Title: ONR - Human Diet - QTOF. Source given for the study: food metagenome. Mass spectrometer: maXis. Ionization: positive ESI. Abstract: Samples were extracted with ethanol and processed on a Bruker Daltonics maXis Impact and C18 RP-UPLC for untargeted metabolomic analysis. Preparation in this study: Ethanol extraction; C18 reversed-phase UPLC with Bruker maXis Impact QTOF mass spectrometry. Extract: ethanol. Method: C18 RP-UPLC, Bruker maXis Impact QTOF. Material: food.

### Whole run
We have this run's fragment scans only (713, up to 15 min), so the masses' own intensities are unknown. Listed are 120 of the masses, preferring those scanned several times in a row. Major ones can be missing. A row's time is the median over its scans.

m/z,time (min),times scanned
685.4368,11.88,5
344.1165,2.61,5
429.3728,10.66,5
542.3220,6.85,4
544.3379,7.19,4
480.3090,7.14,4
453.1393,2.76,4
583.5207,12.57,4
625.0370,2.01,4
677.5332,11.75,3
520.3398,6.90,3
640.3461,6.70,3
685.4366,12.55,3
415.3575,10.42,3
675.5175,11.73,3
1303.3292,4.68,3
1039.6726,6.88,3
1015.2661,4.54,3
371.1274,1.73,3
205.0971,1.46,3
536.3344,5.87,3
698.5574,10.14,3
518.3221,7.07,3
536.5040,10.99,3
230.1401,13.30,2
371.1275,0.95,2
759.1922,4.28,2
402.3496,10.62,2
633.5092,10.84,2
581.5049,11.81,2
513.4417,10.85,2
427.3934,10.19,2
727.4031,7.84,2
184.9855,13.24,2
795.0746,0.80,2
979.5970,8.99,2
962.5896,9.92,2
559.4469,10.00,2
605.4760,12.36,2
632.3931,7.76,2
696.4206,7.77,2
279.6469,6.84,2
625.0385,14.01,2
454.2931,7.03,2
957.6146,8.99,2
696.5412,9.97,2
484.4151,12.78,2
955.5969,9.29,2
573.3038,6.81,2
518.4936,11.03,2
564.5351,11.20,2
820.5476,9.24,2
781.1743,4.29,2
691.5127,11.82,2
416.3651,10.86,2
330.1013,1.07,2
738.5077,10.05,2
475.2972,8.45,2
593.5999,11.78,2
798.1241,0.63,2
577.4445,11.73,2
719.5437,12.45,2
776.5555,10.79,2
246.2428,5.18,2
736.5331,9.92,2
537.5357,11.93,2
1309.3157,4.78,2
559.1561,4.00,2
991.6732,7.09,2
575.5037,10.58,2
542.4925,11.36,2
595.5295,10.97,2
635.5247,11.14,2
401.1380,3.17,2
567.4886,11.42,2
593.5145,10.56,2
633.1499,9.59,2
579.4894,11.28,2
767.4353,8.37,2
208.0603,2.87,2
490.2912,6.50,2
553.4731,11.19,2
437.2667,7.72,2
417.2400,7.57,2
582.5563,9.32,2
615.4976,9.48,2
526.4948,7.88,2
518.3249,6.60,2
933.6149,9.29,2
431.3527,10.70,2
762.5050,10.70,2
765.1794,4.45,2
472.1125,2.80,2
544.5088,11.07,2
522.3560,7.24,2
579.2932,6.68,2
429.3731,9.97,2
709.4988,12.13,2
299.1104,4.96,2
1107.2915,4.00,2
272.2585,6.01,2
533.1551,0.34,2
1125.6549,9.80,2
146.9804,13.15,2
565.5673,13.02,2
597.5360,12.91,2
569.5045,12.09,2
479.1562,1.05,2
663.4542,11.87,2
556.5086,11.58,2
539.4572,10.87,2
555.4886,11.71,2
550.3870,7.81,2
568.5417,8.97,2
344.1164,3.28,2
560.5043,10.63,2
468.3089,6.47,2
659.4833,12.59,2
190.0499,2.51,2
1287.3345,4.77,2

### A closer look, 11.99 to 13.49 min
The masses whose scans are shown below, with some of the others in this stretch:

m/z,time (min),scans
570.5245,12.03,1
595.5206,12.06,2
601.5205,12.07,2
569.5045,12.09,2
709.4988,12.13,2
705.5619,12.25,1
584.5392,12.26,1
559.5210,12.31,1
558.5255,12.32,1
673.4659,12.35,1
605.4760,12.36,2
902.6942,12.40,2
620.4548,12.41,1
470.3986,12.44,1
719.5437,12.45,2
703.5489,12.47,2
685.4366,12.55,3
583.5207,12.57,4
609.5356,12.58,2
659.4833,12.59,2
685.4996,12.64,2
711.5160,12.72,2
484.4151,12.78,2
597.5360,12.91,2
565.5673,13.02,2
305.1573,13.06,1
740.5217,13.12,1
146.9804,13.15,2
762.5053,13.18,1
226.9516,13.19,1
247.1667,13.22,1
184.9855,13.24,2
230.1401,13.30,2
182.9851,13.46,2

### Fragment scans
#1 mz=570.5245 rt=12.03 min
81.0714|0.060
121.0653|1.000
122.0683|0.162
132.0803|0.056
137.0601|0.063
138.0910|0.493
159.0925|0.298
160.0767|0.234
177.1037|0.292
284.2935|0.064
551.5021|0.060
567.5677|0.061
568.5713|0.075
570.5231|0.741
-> Tentative composition C38H68NO2+. Another ion of the same compound would help confirm this. Confidence 0.54.
Annotated peaks: 570.5231 = C38H68NO2+ precursor; 160.0767 = C10H10NO+; 138.0910 = C8H12NO+; 137.0601 = C8H9O2+; 132.0803 = C9H10N+; 121.0653 = C8H9O+

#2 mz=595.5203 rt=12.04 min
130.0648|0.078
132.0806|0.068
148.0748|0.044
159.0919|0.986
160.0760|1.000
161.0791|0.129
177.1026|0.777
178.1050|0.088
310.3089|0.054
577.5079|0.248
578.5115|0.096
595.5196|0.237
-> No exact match. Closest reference: FA 26:1 amide of serotonin ([M+H]+ 553.4728), shifted by +42.0470 (+C3H6). Formula C39H66N2O2, [M+H]+. Suggests C3H6 more (longer chain).
Annotated peaks: 595.5196 = C39H67N2O2+ precursor; 577.5079 = C39H65N2O+ (H2O lost); 177.1026 = C10H13N2O+; 160.0760 = C10H10NO+; 159.0919 = C10H11N2+; 148.0748 = C9H10NO+; 132.0806 = C9H10N+; 130.0648 = C9H8N+

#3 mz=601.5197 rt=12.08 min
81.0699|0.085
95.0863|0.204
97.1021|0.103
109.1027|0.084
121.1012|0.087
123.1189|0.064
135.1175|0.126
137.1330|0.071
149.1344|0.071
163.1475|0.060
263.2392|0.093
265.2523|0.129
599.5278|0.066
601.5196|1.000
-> Likely formula C39H70O5 ([M+H-H2O]+, ion C39H69O4+). A better scan would help confirm this. Confidence 0.85.
Annotated peaks: 601.5196 = C39H69O4+ precursor; 265.2523 = C18H33O+; 163.1475 = C12H19+; 137.1330 = C10H17+; 135.1175 = C10H15+; 121.1012 = C9H13+; 97.1021 = C7H13+; 95.0863 = C7H11+; 81.0699 = C6H9+

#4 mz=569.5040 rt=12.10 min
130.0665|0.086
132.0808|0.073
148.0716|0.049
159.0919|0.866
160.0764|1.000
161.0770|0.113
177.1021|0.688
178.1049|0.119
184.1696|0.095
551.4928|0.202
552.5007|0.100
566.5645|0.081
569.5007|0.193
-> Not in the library, but it fragments like FA 26:1 amide of serotonin offset by +16.0313 = +CH4. That gives C37H64N2O2 ([M+H]+).
Annotated peaks: 569.5007 = C37H65N2O2+ precursor; 552.5007 = C37H64N2O+•; 551.4928 = C37H63N2O+ (H2O lost); 177.1021 = C10H13N2O+; 160.0764 = C10H10NO+; 159.0919 = C10H11N2+; 132.0808 = C9H10N+

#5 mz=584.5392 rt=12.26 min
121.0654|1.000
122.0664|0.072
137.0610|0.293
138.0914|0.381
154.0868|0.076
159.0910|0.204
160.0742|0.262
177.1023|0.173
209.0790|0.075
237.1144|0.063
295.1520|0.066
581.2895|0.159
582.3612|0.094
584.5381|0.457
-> Fragments with one fitting formula: 154.0868 C8H12NO2+, 138.0914 C8H12NO+, 121.0654 C8H9O+. Ranked ion formulas (unconfirmed): C39H70NO2+ 0.34. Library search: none.

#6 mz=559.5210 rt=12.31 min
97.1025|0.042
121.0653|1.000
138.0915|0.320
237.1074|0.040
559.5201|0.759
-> Tentative composition C36H67N2O2+. Confidence 0.72. Likely class: Phenols.
Structure candidates for C36H66N2O2 [M+H]+, most likely first: 1-heptacosyl-3-[2-(4-hydroxyphenyl)ethyl]urea, CCCCCCCCCCCCCCCCCCCCCCCCCCCNC(=O)NCCc1ccc(O)cc1: 22%; other: 78%
Annotated peaks: 559.5201 = C36H67N2O2+ precursor; 138.0915 = C8H12NO+; 121.0653 = C8H9O+

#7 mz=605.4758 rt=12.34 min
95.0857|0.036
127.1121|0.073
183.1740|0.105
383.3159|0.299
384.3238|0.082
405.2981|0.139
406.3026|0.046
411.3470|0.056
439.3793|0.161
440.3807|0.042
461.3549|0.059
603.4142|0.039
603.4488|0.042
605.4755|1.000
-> Likely formula C35H66O6 ([M+Na]+, ion C35H66NaO6+). Confidence 0.99. Likely class: Glycerolipids.
Annotated peaks: 605.4755 = C35H66NaO6+ precursor; 439.3793 = C27H51O4+; 411.3470 = C25H47O4+; 405.2981 = C23H42NaO4+; 383.3159 = C23H43O4+; 183.1740 = C12H23O+; 127.1121 = C8H15O+; 95.0857 = C7H11+

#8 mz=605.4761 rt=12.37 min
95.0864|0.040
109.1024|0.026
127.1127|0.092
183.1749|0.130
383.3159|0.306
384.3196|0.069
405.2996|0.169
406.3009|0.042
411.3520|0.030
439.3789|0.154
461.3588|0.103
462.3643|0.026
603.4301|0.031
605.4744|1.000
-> Tentative composition C35H66NaO6+. A better scan would help confirm this. Confidence 0.74.
Annotated peaks: 605.4744 = C35H66NaO6+ precursor; 461.3588 = C27H50NaO4+; 439.3789 = C27H51O4+; 383.3159 = C23H43O4+; 183.1749 = C12H23O+; 127.1127 = C8H15O+; 95.0864 = C7H11+

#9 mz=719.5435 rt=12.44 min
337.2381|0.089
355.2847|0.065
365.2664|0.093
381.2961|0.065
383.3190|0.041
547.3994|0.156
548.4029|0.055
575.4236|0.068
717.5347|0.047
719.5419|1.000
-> Likely formula C41H76O8 ([M+Na]+, ion C41H76NaO8+). Confidence 0.90.
Annotated peaks: 547.3994 = C31H56NaO6+; 365.2664 = C20H38NaO4+; 355.2847 = C21H39O4+; 337.2381 = C20H33O4+

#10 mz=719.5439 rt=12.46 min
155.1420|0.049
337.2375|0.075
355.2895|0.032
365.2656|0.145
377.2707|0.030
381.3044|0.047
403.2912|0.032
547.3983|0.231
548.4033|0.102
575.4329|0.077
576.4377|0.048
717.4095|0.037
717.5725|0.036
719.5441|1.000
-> Likely formula C41H76O8 ([M+Na]+, ion C41H76NaO8+). Confidence 0.89.
Annotated peaks: 719.5441 = C41H76NaO8+ precursor; 547.3983 = C31H56NaO6+; 365.2656 = C20H38NaO4+; 337.2375 = C20H33O4+

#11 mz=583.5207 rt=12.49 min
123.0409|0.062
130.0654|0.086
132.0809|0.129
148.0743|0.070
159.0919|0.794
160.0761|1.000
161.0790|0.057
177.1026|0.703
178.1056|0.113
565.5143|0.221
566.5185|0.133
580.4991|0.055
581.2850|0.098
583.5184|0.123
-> C38H66N2O2, [M+H]+, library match (level 2). SMILES CCCCCCCCCCCCCCCCCCCCCCCCCCCC(=O)NCCc1c[nH]c2ccc(O)cc12 The spectrum does not place double bonds or branches.
Annotated peaks: 583.5184 = C38H67N2O2+ precursor; 566.5185 = C38H66N2O+•; 177.1026 = C10H13N2O+; 160.0761 = C10H10NO+; 159.0919 = C10H11N2+; 132.0809 = C9H10N+; 130.0654 = C9H8N+

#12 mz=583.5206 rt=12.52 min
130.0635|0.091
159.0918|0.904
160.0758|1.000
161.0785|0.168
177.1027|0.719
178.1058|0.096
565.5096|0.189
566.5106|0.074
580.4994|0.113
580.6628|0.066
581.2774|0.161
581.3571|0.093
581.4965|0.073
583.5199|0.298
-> [M+H]+ of C38H66N2O2; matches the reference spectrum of CCCCCCCCCCCCCCCCCCCCCCCCCCCC(=O)NCCc1c[nH]c2ccc(O)cc12. Chain isomers are possible.
Annotated peaks: 583.5199 = C38H67N2O2+ precursor; 565.5096 = C38H65N2O+ (H2O lost); 177.1027 = C10H13N2O+; 160.0758 = C10H10NO+; 159.0918 = C10H11N2+

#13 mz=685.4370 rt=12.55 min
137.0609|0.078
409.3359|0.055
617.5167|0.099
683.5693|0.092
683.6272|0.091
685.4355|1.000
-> Reads as siloxane background ion. A better scan would help confirm this. Confidence 0.93.

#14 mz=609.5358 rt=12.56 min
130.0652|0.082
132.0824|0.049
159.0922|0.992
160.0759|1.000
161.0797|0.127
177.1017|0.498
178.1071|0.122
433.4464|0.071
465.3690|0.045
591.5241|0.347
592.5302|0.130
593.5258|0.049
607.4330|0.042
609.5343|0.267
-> Likely formula C40H68N2O2 ([M+H]+, ion C40H69N2O2+). Confidence 0.96. Likely class: Indoles and derivatives.
Annotated peaks: 609.5343 = C40H69N2O2+ precursor; 591.5241 = C40H67N2O+ (H2O lost); 177.1017 = C10H13N2O+; 160.0759 = C10H10NO+; 159.0922 = C10H11N2+; 130.0652 = C9H8N+

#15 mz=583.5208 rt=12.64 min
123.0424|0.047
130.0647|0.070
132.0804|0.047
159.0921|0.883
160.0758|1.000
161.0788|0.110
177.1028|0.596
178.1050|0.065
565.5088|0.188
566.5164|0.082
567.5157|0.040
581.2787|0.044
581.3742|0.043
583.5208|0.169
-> Level 2: C38H66N2O2 | [M+H]+ | CCCCCCCCCCCCCCCCCCCCCCCCCCCC(=O)NCCc1c[nH]c2ccc(O)cc12 Branching and double-bond position are not determined by this spectrum.
Annotated peaks: 583.5208 = C38H67N2O2+ precursor; 565.5088 = C38H65N2O+ (H2O lost); 177.1028 = C10H13N2O+; 160.0758 = C10H10NO+; 159.0921 = C10H11N2+; 132.0804 = C9H10N+; 130.0647 = C9H8N+

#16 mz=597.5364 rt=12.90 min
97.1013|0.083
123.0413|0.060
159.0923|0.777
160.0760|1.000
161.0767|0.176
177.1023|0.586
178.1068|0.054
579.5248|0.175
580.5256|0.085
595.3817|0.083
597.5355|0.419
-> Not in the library, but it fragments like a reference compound (CCCCCCCCCCCCCCCCCCCCCCCCCCCC(=O)NCCc1c[nH]c2ccc(O)cc12) offset by +14.0157 = +CH2. Formula C39H68N2O2, [M+H]+. Suggests one more CH2 (methylated form or homolog).
Annotated peaks: 597.5355 = C39H69N2O2+ precursor; 579.5248 = C39H67N2O+ (H2O lost); 177.1023 = C10H13N2O+; 160.0760 = C10H10NO+; 159.0923 = C10H11N2+

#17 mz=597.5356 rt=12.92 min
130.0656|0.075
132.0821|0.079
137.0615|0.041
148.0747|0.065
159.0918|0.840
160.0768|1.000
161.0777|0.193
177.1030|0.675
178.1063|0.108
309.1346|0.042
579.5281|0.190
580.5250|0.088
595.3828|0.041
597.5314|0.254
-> Fragments with one fitting formula: 159.0918 C10H11N2+, 130.0656 C9H8N+. Formula: undetermined. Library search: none.

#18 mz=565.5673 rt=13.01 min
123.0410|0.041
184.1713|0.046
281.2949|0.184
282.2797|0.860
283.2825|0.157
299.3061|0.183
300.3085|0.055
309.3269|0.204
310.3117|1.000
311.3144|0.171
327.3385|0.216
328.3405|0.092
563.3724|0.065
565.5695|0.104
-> [M+H]+ of C36H72N2O2; a weak lead is N-[2-(hexadecanoylamino)ethyl]octadecanamide, CCCCCCCCCCCCCCCCCC(=O)NCCNC(=O)CCCCCCCCCCCCCCC or something close to it. Confidence 0.52. Likely class: Fatty Acyls.
Structure candidates for C36H72N2O2 [M+H]+, most likely first: N-[2-(hexadecanoylamino)ethyl]octadecanamide, CCCCCCCCCCCCCCCCCC(=O)NCCNC(=O)CCCCCCCCCCCCCCC: 43%; other: 57%
Annotated peaks: 565.5695 = C36H73N2O2+ precursor; 327.3385 = C20H43N2O+; 310.3117 = C20H40NO+; 309.3269 = C20H41N2+; 299.3061 = C18H39N2O+; 282.2797 = C18H36NO+; 281.2949 = C18H37N2+

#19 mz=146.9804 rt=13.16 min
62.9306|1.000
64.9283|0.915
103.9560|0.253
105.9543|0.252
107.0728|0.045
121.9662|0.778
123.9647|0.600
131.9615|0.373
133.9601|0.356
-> Reads as inorganic or metal-containing ion. Confidence 0.80.

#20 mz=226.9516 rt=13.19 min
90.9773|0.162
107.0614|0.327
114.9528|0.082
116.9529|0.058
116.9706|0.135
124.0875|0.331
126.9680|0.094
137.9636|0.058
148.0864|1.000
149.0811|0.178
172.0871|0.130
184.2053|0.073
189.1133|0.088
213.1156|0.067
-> Reads as salt cluster ion. A better scan would help confirm this. Confidence 0.78.

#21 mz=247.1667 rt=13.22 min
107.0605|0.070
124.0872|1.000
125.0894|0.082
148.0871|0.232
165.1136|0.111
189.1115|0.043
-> Tentative composition C12H19N6+. Confidence 0.74.
Annotated peaks: 165.1136 = C8H13N4+ (C4H6N2 lost); 148.0871 = C8H10N3+ (C4H9N3 lost); 124.0872 = C6H10N3+; 107.0605 = C6H7N2+

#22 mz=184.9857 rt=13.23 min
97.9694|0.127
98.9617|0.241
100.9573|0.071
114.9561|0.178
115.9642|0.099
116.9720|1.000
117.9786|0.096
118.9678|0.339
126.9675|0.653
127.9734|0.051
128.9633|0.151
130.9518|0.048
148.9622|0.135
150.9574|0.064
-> Reads as inorganic or metal-containing ion. Confidence 0.80.

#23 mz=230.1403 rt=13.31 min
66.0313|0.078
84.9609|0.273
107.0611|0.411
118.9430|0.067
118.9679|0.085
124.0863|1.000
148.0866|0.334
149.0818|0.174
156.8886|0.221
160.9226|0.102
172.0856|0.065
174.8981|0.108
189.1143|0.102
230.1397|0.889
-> Tentative composition C12H16N5+. A better scan would help confirm this. Confidence 0.88.
Annotated peaks: 230.1397 = C12H16N5+ precursor; 189.1143 = C10H13N4+ (C2H3N lost); 149.0818 = C7H9N4+ (C5H7N lost); 148.0866 = C8H10N3+ (C4H6N2 lost); 124.0863 = C6H10N3+; 107.0611 = C6H7N2+

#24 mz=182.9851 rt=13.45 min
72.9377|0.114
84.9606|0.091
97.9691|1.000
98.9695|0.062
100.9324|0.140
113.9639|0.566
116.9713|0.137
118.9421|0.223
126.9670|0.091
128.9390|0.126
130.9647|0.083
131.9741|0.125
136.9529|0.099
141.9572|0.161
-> Reads as inorganic or metal-containing ion. Confidence 0.80.

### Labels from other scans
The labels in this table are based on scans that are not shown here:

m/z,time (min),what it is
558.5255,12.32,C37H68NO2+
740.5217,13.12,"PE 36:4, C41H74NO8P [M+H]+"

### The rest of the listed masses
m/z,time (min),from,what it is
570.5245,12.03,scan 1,tentatively C38H68NO2+
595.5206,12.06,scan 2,probably C39H66N2O2 [M+H]+
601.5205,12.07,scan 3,probably C39H70O5 [M+H-H2O]+
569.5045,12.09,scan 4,probably C37H64N2O2 [M+H]+
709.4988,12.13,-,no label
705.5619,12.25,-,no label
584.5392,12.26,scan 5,no label
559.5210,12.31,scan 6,tentatively C36H67N2O2+
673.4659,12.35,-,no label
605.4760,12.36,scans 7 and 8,probably C35H66O6 [M+Na]+
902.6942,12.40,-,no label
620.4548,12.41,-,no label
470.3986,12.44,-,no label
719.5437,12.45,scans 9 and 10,probably C41H76O8 [M+Na]+
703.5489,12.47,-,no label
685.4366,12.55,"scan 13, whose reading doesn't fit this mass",no label
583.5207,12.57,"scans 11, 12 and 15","putatively CCCCCCCCCCCCCCCCCCCCCCCCCCCC(=O)NCCc1c[nH]c2ccc(O)cc12 or an isomer, C38H66N2O2 [M+H]+"
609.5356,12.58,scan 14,probably C40H68N2O2 [M+H]+
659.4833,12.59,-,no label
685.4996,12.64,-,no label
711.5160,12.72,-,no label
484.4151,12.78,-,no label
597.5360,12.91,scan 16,probably C39H68N2O2 [M+H]+
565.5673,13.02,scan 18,"tentatively N-[2-(hexadecanoylamino)ethyl]octadecanamide or an isomer, C36H72N2O2 [M+H]+, usually a lab contaminant"
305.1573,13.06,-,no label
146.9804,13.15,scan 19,probably an inorganic or metal-containing ion
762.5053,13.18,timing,probably [M+Na]+ of the molecule that gives 740.5217 (PE 36:4)
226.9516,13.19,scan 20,probably a salt cluster ion
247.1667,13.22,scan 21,tentatively C12H19N6+
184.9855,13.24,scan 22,probably an inorganic or metal-containing ion
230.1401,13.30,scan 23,tentatively C12H16N5+
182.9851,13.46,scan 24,probably an inorganic or metal-containing ion

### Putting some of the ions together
- At 13.12 min, 2 masses probably come from one molecule, PE 36:4 (C41H74NO8P): 740.5217 [M+H]+ and 762.5053 [M+Na]+.